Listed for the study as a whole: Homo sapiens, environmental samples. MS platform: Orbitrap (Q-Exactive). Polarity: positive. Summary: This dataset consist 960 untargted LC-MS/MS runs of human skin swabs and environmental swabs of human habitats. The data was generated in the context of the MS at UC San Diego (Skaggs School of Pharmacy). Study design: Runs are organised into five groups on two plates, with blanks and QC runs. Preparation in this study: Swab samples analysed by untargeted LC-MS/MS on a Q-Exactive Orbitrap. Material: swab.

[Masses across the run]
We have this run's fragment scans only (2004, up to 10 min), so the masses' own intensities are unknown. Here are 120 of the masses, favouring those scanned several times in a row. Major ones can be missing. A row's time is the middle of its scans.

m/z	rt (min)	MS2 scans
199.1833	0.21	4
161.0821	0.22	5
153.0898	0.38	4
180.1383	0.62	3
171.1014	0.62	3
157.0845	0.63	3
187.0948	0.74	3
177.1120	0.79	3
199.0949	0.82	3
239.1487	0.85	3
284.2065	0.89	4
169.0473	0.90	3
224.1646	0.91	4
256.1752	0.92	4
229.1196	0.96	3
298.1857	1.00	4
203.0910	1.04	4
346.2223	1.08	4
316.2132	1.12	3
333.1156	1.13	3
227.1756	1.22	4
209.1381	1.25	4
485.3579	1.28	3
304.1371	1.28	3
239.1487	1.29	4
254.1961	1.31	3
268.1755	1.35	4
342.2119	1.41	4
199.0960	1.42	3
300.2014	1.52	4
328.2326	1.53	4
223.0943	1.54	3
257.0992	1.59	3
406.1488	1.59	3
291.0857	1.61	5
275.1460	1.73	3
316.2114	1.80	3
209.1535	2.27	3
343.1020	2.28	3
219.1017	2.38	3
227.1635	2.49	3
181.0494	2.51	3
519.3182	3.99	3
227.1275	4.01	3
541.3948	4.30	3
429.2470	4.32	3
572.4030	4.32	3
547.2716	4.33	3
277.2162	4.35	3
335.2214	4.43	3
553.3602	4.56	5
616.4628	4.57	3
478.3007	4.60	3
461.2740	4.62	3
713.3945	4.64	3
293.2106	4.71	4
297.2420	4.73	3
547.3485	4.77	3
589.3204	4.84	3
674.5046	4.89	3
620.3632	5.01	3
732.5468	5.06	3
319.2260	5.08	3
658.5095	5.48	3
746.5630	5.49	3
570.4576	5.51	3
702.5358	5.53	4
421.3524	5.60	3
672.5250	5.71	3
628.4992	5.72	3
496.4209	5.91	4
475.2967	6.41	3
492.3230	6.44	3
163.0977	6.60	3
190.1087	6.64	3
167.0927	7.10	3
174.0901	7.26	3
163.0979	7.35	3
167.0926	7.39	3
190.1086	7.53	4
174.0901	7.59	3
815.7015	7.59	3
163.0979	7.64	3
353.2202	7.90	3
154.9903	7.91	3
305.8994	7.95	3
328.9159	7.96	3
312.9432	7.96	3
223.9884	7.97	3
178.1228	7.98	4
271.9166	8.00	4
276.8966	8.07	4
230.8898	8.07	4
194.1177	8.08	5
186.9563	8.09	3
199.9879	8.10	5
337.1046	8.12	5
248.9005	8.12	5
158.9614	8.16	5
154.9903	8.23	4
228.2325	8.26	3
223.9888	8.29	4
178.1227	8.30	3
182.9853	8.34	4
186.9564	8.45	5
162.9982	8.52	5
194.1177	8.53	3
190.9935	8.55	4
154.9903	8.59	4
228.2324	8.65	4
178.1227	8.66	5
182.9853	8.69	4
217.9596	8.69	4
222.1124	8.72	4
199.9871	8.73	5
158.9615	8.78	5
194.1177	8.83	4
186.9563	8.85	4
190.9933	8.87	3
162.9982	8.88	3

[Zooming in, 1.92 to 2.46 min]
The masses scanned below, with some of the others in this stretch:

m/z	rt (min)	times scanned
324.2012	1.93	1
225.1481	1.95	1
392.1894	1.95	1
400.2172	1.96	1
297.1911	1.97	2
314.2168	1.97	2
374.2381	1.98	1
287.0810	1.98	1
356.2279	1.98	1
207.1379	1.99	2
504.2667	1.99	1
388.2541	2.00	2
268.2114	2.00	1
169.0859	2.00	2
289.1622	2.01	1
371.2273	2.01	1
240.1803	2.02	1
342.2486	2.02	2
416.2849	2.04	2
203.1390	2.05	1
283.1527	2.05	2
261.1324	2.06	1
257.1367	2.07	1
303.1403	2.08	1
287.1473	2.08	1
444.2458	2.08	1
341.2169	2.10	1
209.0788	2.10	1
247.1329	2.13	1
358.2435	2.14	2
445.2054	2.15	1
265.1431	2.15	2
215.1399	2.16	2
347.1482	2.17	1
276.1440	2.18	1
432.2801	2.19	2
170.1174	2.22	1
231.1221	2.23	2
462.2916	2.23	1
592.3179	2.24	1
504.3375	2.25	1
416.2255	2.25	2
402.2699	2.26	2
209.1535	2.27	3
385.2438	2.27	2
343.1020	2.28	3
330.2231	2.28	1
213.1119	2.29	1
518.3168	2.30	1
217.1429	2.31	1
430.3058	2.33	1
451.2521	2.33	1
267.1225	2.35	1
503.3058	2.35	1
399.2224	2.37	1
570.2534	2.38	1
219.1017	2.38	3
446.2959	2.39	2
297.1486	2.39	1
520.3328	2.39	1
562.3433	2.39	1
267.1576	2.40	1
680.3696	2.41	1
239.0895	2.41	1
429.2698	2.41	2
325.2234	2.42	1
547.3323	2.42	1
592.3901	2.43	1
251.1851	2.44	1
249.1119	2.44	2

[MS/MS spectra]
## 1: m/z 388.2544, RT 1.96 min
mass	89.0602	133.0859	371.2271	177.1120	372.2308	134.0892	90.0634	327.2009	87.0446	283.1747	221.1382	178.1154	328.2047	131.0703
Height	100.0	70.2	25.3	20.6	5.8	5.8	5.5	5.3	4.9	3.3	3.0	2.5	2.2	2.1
[M+NH4]+ of C16H34O9, probably Octaethylene glycol, OCCOCCOCCOCCOCCOCCOCCOCCO. Likely class: Organooxygen compounds.
Fragment ions:
371.2271 C16H35O9+ loss of NH3
327.2009 C14H31O8+ from *OCCOCCOCCOCCOCCOCCOCCO
89.0602 C4H9O2+ from *CCOCCO
87.0446 C4H7O2+
Chance of each structure for C16H34O9 [M+NH4]+:
90% Octaethylene glycol, OCCOCCOCCOCCOCCOCCOCCOCCO
10% none of these

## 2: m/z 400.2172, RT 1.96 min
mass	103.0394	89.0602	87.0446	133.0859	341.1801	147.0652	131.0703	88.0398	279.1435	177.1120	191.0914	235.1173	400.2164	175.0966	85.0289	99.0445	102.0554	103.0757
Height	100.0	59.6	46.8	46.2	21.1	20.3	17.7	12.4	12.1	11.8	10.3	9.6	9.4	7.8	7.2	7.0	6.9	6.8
Formula candidates: C16H34NO10+, score 0.85. Under C16H34NO10+: peaks explained: 341.1801 C14H29O9+, 279.1435 C12H23O7+, 235.1173 C10H19O6+, 191.0914 C8H15O5+, 175.0966 C8H15O4+, 147.0652 C6H11O4+, 131.0703 C6H11O3+, 103.0757 C5H11O2+, 103.0394 C4H7O3+, 99.0445 C5H7O2+, 89.0602 C4H9O2+, 87.0446 C4H7O2+, 85.0289 C4H5O2+.

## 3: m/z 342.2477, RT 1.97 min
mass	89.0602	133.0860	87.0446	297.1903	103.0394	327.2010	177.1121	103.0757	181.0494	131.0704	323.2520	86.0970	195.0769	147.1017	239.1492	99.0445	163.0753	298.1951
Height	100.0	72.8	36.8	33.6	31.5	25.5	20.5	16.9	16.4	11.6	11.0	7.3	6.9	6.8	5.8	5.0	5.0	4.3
Likely formula C15H32O7 ([M+NH4]+, ion C15H36NO7+).
Fragment ions:
297.1903 C13H29O7+ loss of C2H7N
239.1492 C10H23O6+ loss of C5H13NO
163.0753 C10H11O2+
147.1017 C7H15O3+
131.0704 C6H11O3+
103.0757 C5H11O2+
103.0394 C4H7O3+
99.0445 C5H7O2+
89.0602 C4H9O2+
87.0446 C4H7O2+

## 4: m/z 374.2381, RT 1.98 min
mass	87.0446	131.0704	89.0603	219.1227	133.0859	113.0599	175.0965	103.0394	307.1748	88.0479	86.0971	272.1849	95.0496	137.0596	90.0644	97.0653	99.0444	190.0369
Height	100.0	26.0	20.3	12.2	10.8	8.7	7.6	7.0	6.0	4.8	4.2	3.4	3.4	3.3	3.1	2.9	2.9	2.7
Tentative composition C15H36NO9+.
Fragment ions:
307.1748 C14H27O7+
175.0965 C8H15O4+
131.0704 C6H11O3+
113.0599 C6H9O2+
103.0394 C4H7O3+
89.0603 C4H9O2+
87.0446 C4H7O2+
Chance of each structure for C15H32O9 [M+NH4]+:
41% COC(O)COCCOCCOCCOCCOCCOCCO
59% none of these

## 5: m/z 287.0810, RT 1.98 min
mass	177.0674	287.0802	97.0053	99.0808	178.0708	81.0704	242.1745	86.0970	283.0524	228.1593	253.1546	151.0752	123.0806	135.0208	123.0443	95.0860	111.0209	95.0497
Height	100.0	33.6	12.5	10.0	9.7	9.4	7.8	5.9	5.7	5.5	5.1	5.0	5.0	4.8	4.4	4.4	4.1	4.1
Tentatively CCC1(COP(C)(=O)OC)COP(C)(=O)OC1 or a related isomer (C9H20O6P2, [M+H]+).
Fragment ions:
287.0802 C9H21O6P2+ (precursor)
177.0674 C7H14O3P+ loss of C2H7O3P
151.0752 C9H11O2+
135.0208 C4H8O3P+ loss of C5H13O3P
123.0806 C8H11O+
123.0443 C7H7O2+
111.0209 C2H8O3P+ loss of C7H13O3P
99.0808 C6H11O+ loss of C3H10O5P2
97.0053 CH6O3P+ loss of C8H15O3P
95.0860 C7H11+
95.0497 C6H7O+
81.0704 C6H9+
Chance of each structure for C9H20O6P2 [M+H]+:
38% CCC1(COP(C)(=O)OC)COP(C)(=O)OC1
6% COP1(=O)OC(C)(P(=O)(OC)OC)CC1(C)C
56% none of these

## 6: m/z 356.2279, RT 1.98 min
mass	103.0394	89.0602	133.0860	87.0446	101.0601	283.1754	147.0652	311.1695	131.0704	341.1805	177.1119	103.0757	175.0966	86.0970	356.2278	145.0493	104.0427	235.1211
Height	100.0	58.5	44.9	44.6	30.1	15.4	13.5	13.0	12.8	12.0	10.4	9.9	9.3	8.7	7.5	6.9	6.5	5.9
Likely formula C15H30O8 ([M+NH4]+, ion C15H34NO8+).
Fragment ions:
356.2278 C15H34NO8+ (precursor)
311.1695 C13H27O8+ loss of C2H7N
283.1754 C12H27O7+ loss of C3H7NO
175.0966 C8H15O4+
147.0652 C6H11O4+
145.0493 C6H9O4+
131.0704 C6H11O3+
103.0757 C5H11O2+
103.0394 C4H7O3+
101.0601 C5H9O2+
89.0602 C4H9O2+
87.0446 C4H7O2+

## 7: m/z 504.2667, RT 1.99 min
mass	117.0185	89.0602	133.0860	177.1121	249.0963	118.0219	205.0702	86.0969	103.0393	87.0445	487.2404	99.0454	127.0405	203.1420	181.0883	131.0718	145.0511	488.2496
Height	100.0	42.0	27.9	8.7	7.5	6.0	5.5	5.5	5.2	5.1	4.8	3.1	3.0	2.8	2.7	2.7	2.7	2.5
Fragments with one fitting formula: 103.0393 C4H7O3+, 89.0602 C4H9O2+, 87.0445 C4H7O2+, 86.0969 C5H12N+. Possible markers: 89.0602 (polyethylene glycol unit).

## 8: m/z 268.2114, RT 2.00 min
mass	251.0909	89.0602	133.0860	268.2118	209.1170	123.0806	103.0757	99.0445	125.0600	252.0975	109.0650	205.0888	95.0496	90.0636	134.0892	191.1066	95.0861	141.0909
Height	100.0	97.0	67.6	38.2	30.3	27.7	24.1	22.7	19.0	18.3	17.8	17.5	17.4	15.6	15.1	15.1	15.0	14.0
Fragments with one fitting formula: 95.0861 C7H11+.

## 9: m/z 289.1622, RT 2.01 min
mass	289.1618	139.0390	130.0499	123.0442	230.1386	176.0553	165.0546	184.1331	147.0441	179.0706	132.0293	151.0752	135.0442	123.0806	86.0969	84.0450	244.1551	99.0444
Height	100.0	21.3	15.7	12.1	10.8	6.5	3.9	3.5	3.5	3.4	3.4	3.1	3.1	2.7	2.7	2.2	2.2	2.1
Fragments with one fitting formula: 123.0806 C8H11O+, 86.0969 C5H12N+, 84.0450 C4H6NO+.

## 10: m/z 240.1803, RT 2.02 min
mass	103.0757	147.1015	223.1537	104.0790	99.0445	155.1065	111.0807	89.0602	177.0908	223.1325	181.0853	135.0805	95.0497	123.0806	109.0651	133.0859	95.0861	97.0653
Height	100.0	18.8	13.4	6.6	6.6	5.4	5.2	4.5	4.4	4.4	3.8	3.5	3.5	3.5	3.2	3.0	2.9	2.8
[M+NH4]+ of C10H22O5, probably Tetraglyme, COCCOCCOCCOCCOC. Likely class: Organooxygen compounds.
Fragment ions:
223.1537 C10H23O5+ loss of NH3
155.1065 C9H15O2+
147.1015 C7H15O3+ from *CCOCCOCCOC
111.0807 C7H11O+
103.0757 C5H11O2+ from *CCOCCOC
99.0445 C5H7O2+
89.0602 C4H9O2+ from *COCCOC
Chance of each structure for C10H22O5 [M+NH4]+:
87% Tetraglyme, COCCOCCOCCOCCOC
13% none of these

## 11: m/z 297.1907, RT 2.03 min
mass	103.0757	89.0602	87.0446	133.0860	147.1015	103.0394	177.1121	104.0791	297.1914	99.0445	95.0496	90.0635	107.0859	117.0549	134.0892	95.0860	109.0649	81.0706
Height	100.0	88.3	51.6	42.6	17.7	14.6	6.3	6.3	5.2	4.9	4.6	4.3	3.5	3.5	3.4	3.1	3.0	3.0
[M+H]+ of C13H28O7; best candidate, uncertain: hexaethylene glycol monomethyl ether, COCCOCCOCCOCCOCCOCCO.
Fragment ions:
297.1914 C13H29O7+ (precursor)
147.1015 C7H15O3+ loss of C6H14O4
103.0757 C5H11O2+ loss of C8H18O5
103.0394 C4H7O3+
99.0445 C5H7O2+
95.0496 C6H7O+
89.0602 C4H9O2+
87.0446 C4H7O2+
Chance of each structure for C13H28O7 [M+H]+:
60% hexaethylene glycol monomethyl ether, COCCOCCOCCOCCOCCOCCO
40% none of these

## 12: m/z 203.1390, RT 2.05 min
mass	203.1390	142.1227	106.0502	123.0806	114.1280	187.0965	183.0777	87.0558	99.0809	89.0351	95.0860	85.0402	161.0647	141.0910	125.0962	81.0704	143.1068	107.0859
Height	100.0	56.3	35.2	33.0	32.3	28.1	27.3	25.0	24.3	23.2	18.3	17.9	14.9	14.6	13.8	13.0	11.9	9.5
Ion formula C9H19N2O3+; adduct and structure open. This scan alone may not settle the call.
Fragment ions:
203.1390 C9H19N2O3+ (precursor)
143.1068 C8H15O2+ loss of CH4N2O
142.1227 C8H16NO+ loss of CH3NO2
141.0910 C8H13O2+ loss of CH6N2O
125.0962 C8H13O+ loss of CH6N2O2
123.0806 C8H11O+
114.1280 C7H16N+ loss of C2H3NO3
107.0859 C8H11+
106.0502 C3H8NO3+ loss of C6H11N
99.0809 C6H11O+ loss of C3H8N2O2
95.0860 C7H11+ loss of C2H8N2O3
89.0351 C2H5N2O2+ loss of C7H14O
87.0558 C3H7N2O+ loss of C6H12O2
85.0402 C3H5N2O+ loss of C6H14O2
81.0704 C6H9+ loss of C3H10N2O3

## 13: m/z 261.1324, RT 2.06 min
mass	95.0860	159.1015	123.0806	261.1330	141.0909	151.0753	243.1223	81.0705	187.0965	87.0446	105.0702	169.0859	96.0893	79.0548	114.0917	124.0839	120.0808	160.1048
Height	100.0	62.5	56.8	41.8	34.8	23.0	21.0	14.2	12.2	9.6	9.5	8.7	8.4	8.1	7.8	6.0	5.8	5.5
Tentative composition C12H21O6+.
Fragment ions:
261.1330 C12H21O6+ (precursor)
243.1223 C12H19O5+ loss of H2O
187.0965 C9H15O4+ loss of C3H6O2
169.0859 C9H13O3+ loss of C3H8O3
159.1015 C8H15O3+ loss of C4H6O3
151.0753 C9H11O2+
141.0909 C8H13O2+ loss of C4H8O4
123.0806 C8H11O+ loss of C4H10O5
105.0702 C8H9+
95.0860 C7H11+ loss of C5H10O6
87.0446 C4H7O2+ loss of C8H14O4
81.0705 C6H9+ loss of C6H12O6
79.0548 C6H7+ loss of C6H14O6

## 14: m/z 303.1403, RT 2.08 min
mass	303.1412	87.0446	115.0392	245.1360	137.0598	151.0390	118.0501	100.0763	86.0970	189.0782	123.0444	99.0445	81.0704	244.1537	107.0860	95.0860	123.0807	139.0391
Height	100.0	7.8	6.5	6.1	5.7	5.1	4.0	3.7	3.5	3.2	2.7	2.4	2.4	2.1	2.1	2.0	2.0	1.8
Fragments with one fitting formula: 123.0807 C8H11O+, 123.0444 C7H7O2+, 107.0860 C8H11+, 100.0763 C5H10NO+, 99.0445 C5H7O2+, 95.0860 C7H11+, 87.0446 C4H7O2+, 86.0970 C5H12N+, 81.0704 C6H9+. Possible markers: 86.0970 (leucine or isoleucine immonium).

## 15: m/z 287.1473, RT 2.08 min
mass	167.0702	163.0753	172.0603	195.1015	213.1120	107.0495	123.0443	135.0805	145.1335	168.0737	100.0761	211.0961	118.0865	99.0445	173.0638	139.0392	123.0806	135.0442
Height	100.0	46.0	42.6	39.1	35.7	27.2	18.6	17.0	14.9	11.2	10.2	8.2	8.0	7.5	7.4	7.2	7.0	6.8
Likely formula C14H22O6 ([M+H]+, ion C14H23O6+).
Fragment ions:
213.1120 C11H17O4+ loss of C3H6O2
211.0961 C11H15O4+ loss of C3H8O2
195.1015 C11H15O3+ loss of C3H8O3
167.0702 C9H11O3+ loss of C5H12O3
139.0392 C7H7O3+ loss of C7H16O3
135.0805 C9H11O+ loss of C5H12O5
135.0442 C8H7O2+
123.0806 C8H11O+ loss of C6H12O5
123.0443 C7H7O2+ loss of C7H16O4
107.0495 C7H7O+ loss of C7H16O5
99.0445 C5H7O2+ loss of C9H16O4
Chance of each structure for C14H22O6 [M+H]+:
14% COc1cc(CCCO)cc(OC)c1OC(CO)CO
86% none of these

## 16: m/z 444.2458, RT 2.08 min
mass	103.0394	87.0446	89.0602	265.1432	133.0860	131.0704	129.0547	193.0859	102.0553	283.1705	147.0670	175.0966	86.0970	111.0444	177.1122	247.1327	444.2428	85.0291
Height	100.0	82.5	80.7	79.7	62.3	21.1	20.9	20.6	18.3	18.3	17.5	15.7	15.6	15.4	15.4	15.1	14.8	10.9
Fragments with one fitting formula: 111.0444 C6H7O2+, 103.0394 C4H7O3+, 102.0553 C4H8NO2+, 89.0602 C4H9O2+, 87.0446 C4H7O2+, 86.0970 C5H12N+, 85.0291 C4H5O2+. Possible markers: 89.0602 (polyethylene glycol unit), 86.0970 (leucine or isoleucine immonium).

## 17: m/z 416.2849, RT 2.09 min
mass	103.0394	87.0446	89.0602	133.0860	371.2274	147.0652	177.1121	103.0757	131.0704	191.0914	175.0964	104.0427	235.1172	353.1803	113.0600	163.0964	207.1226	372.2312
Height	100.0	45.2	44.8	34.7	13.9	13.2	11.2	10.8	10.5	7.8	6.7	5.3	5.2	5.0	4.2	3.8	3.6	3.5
Likely formula C18H38O9 ([M+NH4]+, ion C18H42NO9+). Likely class: Organooxygen compounds.
Fragment ions:
371.2274 C16H35O9+ loss of C2H7N
191.0914 C8H15O5+
175.0964 C8H15O4+
147.0652 C6H11O4+
131.0704 C6H11O3+
113.0600 C6H9O2+
103.0757 C5H11O2+
103.0394 C4H7O3+
89.0602 C4H9O2+
87.0446 C4H7O2+

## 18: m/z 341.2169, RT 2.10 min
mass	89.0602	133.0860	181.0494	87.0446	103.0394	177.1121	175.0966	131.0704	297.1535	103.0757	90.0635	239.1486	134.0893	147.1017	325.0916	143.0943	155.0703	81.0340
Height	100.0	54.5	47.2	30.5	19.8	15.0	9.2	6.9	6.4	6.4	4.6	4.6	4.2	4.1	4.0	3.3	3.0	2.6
[M+H]+ of C15H32O8; best candidate, uncertain: COCCOCCOCCOCCOCCOCCOCCO. Likely class: Organooxygen compounds. This scan alone may not settle the call.
Fragment ions:
297.1535 C12H25O8+ loss of C3H8
239.1486 C10H23O6+ loss of C5H10O2
175.0966 C8H15O4+
147.1017 C7H15O3+ loss of C8H18O5
131.0704 C6H11O3+
103.0757 C5H11O2+
103.0394 C4H7O3+
89.0602 C4H9O2+
87.0446 C4H7O2+
Chance of each structure for C15H32O8 [M+H]+:
63% COCCOCCOCCOCCOCCOCCOCCO
37% none of these

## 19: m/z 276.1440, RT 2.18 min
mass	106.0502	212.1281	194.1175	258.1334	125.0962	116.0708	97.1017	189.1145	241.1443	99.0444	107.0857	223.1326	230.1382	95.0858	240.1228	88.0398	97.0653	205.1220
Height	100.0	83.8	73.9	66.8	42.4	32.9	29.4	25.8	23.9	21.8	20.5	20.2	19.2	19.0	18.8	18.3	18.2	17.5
Likely formula C12H21NO6 ([M+H]+, ion C12H22NO6+).
Fragment ions:
258.1334 C12H20NO5+ loss of H2O
240.1228 C12H18NO4+ loss of 2 H2O
230.1382 C11H20NO4+ loss of CH2O2
212.1281 C11H18NO3+ loss of CH2O2 + H2O
194.1175 C11H16NO2+
125.0962 C8H13O+ loss of C4H9NO5
116.0708 C5H10NO2+ loss of C7H12O4
107.0857 C8H11+ loss of C4H11NO6
106.0502 C3H8NO3+ loss of C9H14O3
99.0444 C5H7O2+ loss of C7H15NO4
97.1017 C7H13+ loss of C5H9NO6
97.0653 C6H9O+ loss of C6H13NO5
95.0858 C7H11+ loss of C5H11NO6
88.0398 C3H6NO2+ loss of C9H16O4
Chance of each structure for C12H21NO6 [M+H]+:
16% O=C(O)CCCCCCCC(=O)NC(CO)C(=O)O (in silico)
84% none of these

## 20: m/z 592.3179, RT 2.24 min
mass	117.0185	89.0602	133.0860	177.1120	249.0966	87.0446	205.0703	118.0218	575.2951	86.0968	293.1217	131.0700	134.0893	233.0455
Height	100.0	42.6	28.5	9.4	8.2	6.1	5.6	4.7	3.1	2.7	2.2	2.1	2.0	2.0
Likely formula C24H46O15 ([M+NH4]+, ion C24H50NO15+). Likely class: Carboxylic acids and derivatives.
Fragment ions:
249.0966 C10H17O7+
205.0703 C8H13O6+
117.0185 C4H5O4+
89.0602 C4H9O2+
87.0446 C4H7O2+
Chance of each structure for C24H46O15 [M+NH4]+:
19% O=C(O)C(=O)OCCOCCOCCOCCOCCOCCOCCOCCOCCOCCOCCO (in silico)
4% OCCOCCOCCOCCOCCOCCOCCOCCOCCOCCOCCOC12OC1(O)O2
77% none of these

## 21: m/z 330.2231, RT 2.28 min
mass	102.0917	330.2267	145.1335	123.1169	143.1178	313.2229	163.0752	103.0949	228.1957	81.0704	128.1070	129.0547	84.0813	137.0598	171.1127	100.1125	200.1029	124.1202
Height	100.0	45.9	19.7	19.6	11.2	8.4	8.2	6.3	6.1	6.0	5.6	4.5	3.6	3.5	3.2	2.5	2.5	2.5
Fragments with one fitting formula: 123.1169 C9H15+, 102.0917 C5H12NO+, 81.0704 C6H9+.

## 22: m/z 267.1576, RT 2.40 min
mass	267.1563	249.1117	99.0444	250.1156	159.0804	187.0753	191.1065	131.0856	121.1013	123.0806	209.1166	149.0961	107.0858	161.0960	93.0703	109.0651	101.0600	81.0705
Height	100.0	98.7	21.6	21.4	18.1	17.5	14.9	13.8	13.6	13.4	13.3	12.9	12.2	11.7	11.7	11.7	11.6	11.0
Fragments with one fitting formula: 131.0856 C10H11+, 121.1013 C9H13+, 109.0651 C7H9O+, 107.0858 C8H11+, 101.0600 C5H9O2+, 99.0444 C5H7O2+, 93.0703 C7H9+, 81.0705 C6H9+.

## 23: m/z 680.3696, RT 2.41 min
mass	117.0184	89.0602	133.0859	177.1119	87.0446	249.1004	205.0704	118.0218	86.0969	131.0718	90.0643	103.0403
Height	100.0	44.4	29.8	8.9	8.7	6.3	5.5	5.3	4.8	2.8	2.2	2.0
Fragments with one fitting formula: 89.0602 C4H9O2+, 87.0446 C4H7O2+. Possible markers: 89.0602 (polyethylene glycol unit).

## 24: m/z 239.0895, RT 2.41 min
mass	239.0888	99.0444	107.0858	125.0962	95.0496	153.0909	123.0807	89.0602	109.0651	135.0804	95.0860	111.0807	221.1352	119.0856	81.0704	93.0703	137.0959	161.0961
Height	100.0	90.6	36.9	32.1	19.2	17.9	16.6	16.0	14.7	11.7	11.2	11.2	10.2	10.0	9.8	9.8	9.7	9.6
Likely formula C10H16O5 ([M+Na]+, ion C10H16NaO5+).
Fragment ions:
239.0888 C10H16NaO5+ (precursor)
153.0909 C9H13O2+ loss of CH3NaO3
137.0959 C9H13O+ loss of CH3NaO4
135.0804 C9H11O+
125.0962 C8H13O+ loss of C2H3NaO4
123.0807 C8H11O+ loss of C2H5NaO4
119.0856 C9H11+
111.0807 C7H11O+ loss of C3H5NaO4
109.0651 C7H9O+ loss of C3H7NaO4
107.0858 C8H11+ loss of C2H5NaO5
99.0444 C5H7O2+ loss of C5H9NaO3
95.0860 C7H11+ loss of C3H5NaO5
95.0496 C6H7O+ loss of C4H9NaO4
93.0703 C7H9+ loss of C3H7NaO5
89.0602 C4H9O2+ loss of C6H7NaO3
81.0704 C6H9+ loss of C4H7NaO5

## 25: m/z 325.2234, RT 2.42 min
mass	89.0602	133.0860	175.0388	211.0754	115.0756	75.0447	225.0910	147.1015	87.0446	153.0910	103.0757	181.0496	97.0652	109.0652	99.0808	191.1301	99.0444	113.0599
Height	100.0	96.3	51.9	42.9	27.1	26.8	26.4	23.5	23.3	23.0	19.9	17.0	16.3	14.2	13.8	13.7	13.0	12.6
Likely formula C15H32O7 ([M+H]+, ion C15H33O7+). This scan alone may not settle the call.
Fragment ions:
153.0910 C9H13O2+
147.1015 C7H15O3+ loss of C8H18O4
115.0756 C6H11O2+
113.0599 C6H9O2+
109.0652 C7H9O+
103.0757 C5H11O2+
99.0808 C6H11O+
99.0444 C5H7O2+
97.0652 C6H9O+
89.0602 C4H9O2+
87.0446 C4H7O2+
75.0447 C3H7O2+

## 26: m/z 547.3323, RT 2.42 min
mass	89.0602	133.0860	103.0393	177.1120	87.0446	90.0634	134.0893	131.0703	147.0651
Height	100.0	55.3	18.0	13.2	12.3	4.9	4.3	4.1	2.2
[M+H]+ of C24H50O13, probably dodecaethylene glycol, OCCOCCOCCOCCOCCOCCOCCOCCOCCOCCOCCOCCO. Likely class: Organooxygen compounds.
Fragment ions:
131.0703 C6H11O3+
103.0393 C4H7O3+
89.0602 C4H9O2+ from *CCOCCO
87.0446 C4H7O2+
Chance of each structure for C24H50O13 [M+H]+:
83% dodecaethylene glycol, OCCOCCOCCOCCOCCOCCOCCOCCOCCOCCOCCOCCO
17% none of these

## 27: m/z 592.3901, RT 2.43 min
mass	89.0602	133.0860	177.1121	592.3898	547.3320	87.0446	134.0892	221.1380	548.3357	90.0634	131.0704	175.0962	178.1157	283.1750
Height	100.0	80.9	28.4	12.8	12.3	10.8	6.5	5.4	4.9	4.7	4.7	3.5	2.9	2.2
Likely formula C26H54O13 ([M+NH4]+, ion C26H58NO13+). Likely class: Organooxygen compounds.
Fragment ions:
592.3898 C26H58NO13+ (precursor)
547.3320 C24H51O13+ loss of C2H7N
221.1380 C10H21O5+
131.0704 C6H11O3+
89.0602 C4H9O2+
87.0446 C4H7O2+
Chance of each structure for C26H54O13 [M+NH4]+:
43% CCOCCOCCOCCOCCOCCOCCOCCOCCOCCOCCOCCOCCO
5% OCCOCCOCCOCCOCCOCCCCOCCOCCOCCOCCOCCOCCO
52% none of these

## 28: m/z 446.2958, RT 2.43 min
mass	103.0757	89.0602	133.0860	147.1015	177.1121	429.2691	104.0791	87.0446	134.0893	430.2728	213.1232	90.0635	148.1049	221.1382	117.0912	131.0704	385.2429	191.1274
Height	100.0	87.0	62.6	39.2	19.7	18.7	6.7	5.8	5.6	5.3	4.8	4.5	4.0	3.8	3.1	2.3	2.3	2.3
[M+NH4]+ of C19H40O10, probably nonaethylene glycol monomethyl ether, COCCOCCOCCOCCOCCOCCOCCOCCOCCO. Likely class: Organooxygen compounds.
Fragment ions:
429.2691 C19H41O10+ loss of NH3
147.1015 C7H15O3+ from *CCOCCOCCOC
103.0757 C5H11O2+ from *CCOCCOC
89.0602 C4H9O2+
87.0446 C4H7O2+
Chance of each structure for C19H40O10 [M+NH4]+:
73% nonaethylene glycol monomethyl ether, COCCOCCOCCOCCOCCOCCOCCOCCOCCO
27% none of these

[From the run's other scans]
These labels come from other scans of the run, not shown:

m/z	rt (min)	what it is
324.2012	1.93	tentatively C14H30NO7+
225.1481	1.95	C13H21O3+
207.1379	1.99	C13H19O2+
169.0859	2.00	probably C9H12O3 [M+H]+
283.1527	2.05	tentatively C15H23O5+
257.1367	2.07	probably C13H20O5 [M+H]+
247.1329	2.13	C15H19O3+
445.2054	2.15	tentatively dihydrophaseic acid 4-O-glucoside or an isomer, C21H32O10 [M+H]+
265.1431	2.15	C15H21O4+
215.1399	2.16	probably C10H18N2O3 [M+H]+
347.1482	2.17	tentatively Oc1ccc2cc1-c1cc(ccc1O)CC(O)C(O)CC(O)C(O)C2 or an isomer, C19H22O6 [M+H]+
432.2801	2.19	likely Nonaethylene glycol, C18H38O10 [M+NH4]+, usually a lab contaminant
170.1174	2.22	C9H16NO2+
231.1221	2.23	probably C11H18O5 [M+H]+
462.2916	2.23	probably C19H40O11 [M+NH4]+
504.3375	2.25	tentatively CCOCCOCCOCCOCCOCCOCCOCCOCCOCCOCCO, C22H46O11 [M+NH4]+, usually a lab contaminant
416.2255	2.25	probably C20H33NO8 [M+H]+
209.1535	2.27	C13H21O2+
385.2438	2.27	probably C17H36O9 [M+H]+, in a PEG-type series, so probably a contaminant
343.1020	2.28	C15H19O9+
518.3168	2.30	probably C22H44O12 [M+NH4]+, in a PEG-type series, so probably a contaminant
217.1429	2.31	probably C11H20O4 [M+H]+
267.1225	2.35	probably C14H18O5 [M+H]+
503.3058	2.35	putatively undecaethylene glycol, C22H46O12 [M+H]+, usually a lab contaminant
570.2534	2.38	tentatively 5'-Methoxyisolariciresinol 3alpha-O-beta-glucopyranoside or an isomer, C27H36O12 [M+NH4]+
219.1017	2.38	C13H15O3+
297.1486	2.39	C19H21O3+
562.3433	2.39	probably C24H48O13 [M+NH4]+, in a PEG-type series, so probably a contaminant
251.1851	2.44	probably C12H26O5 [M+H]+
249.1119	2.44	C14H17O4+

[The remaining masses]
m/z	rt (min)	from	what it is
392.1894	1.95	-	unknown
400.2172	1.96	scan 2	unknown
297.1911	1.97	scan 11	tentatively hexaethylene glycol monomethyl ether, C13H28O7 [M+H]+, usually a lab contaminant
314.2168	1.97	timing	probably [M+NH4]+ of the molecule that gives 297.1911 (tentatively hexaethylene glycol monomethyl ether), usually a lab contaminant
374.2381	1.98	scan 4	tentatively C15H36NO9+
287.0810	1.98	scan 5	tentatively CCC1(COP(C)(=O)OC)COP(C)(=O)OC1 or an isomer, C9H20O6P2 [M+H]+, usually a lab contaminant
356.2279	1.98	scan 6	probably C15H30O8 [M+NH4]+
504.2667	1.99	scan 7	unknown
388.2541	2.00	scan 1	likely Octaethylene glycol, C16H34O9 [M+NH4]+, usually a lab contaminant
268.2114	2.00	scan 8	unknown
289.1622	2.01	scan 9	unknown
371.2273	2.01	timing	probably [M+H]+ of the molecule that gives 388.2541 (likely Octaethylene glycol), usually a lab contaminant
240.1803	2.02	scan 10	likely Tetraglyme, C10H22O5 [M+NH4]+, usually a lab contaminant
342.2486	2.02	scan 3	probably C15H32O7 [M+NH4]+
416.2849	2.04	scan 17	probably C18H38O9 [M+NH4]+, in a PEG-type series, so probably a contaminant
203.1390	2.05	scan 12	probably C9H19N2O3+
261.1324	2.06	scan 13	tentatively C12H21O6+
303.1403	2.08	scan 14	unknown
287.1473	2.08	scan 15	probably C14H22O6 [M+H]+
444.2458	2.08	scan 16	unknown
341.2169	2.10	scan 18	tentatively COCCOCCOCCOCCOCCOCCOCCO, C15H32O8 [M+H]+, usually a lab contaminant
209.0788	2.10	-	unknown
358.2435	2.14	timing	probably [M+NH4]+ of the molecule that gives 341.2169 (tentatively COCCOCCOCCOCCOCCOCCOCCO), usually a lab contaminant
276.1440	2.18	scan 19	probably C12H21NO6 [M+H]+
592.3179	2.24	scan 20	probably C24H46O15 [M+NH4]+
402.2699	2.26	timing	probably [M+NH4]+ of the molecule that gives 385.2438 (C17H36O9), in a PEG-type series, so probably a contaminant
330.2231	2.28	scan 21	unknown
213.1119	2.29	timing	probably [M+H-H2O]+ of the molecule that gives 231.1221 (C11H18O5)
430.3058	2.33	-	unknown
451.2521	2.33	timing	probably [M+Na]+ of the molecule that gives 446.2959 (likely nonaethylene glycol monomethyl ether), usually a lab contaminant
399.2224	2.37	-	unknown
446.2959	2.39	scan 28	likely nonaethylene glycol monomethyl ether, C19H40O10 [M+NH4]+, usually a lab contaminant
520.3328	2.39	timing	probably [M+NH4]+ of the molecule that gives 503.3058 (putatively undecaethylene glycol), usually a lab contaminant
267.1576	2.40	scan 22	unknown
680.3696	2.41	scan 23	unknown
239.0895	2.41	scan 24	probably C10H16O5 [M+Na]+
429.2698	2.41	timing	probably [M+H]+ of the molecule that gives 446.2959 (likely nonaethylene glycol monomethyl ether), usually a lab contaminant
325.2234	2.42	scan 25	probably C15H32O7 [M+H]+
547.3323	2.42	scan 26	likely dodecaethylene glycol, C24H50O13 [M+H]+, usually a lab contaminant
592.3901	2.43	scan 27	probably C26H54O13 [M+NH4]+, in a PEG-type series, so probably a contaminant

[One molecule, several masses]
- At 1.97 min, 2 masses probably come from one molecule, tentatively hexaethylene glycol monomethyl ether (C13H28O7), usually a lab contaminant: 297.1911 [M+H]+ and 314.2168 [M+NH4]+.
- At 2.00 min, 2 masses probably come from one molecule, likely Octaethylene glycol (C16H34O9), usually a lab contaminant: 388.2541 [M+NH4]+ and 371.2273 [M+H]+.
- At 2.10 min, 2 masses probably come from one molecule, tentatively COCCOCCOCCOCCOCCOCCOCCO (C15H32O8), usually a lab contaminant: 341.2169 [M+H]+ and 358.2435 [M+NH4]+.
- At 2.23 min, 2 masses probably come from one molecule, C11H18O5: 231.1221 [M+H]+ and 213.1119 [M+H-H2O]+.
- At 2.27 min, 2 masses probably come from one molecule, C17H36O9, in a PEG-type series, so probably a contaminant: 385.2438 [M+H]+ and 402.2699 [M+NH4]+.
- At 2.35 min, 2 masses probably come from one molecule, putatively undecaethylene glycol (C22H46O12), usually a lab contaminant: 503.3058 [M+H]+ and 520.3328 [M+NH4]+.
- At 2.39 min, 3 masses probably come from one molecule, likely nonaethylene glycol monomethyl ether (C19H40O10), usually a lab contaminant: 446.2959 [M+NH4]+, 429.2698 [M+H]+ and 451.2521 [M+Na]+.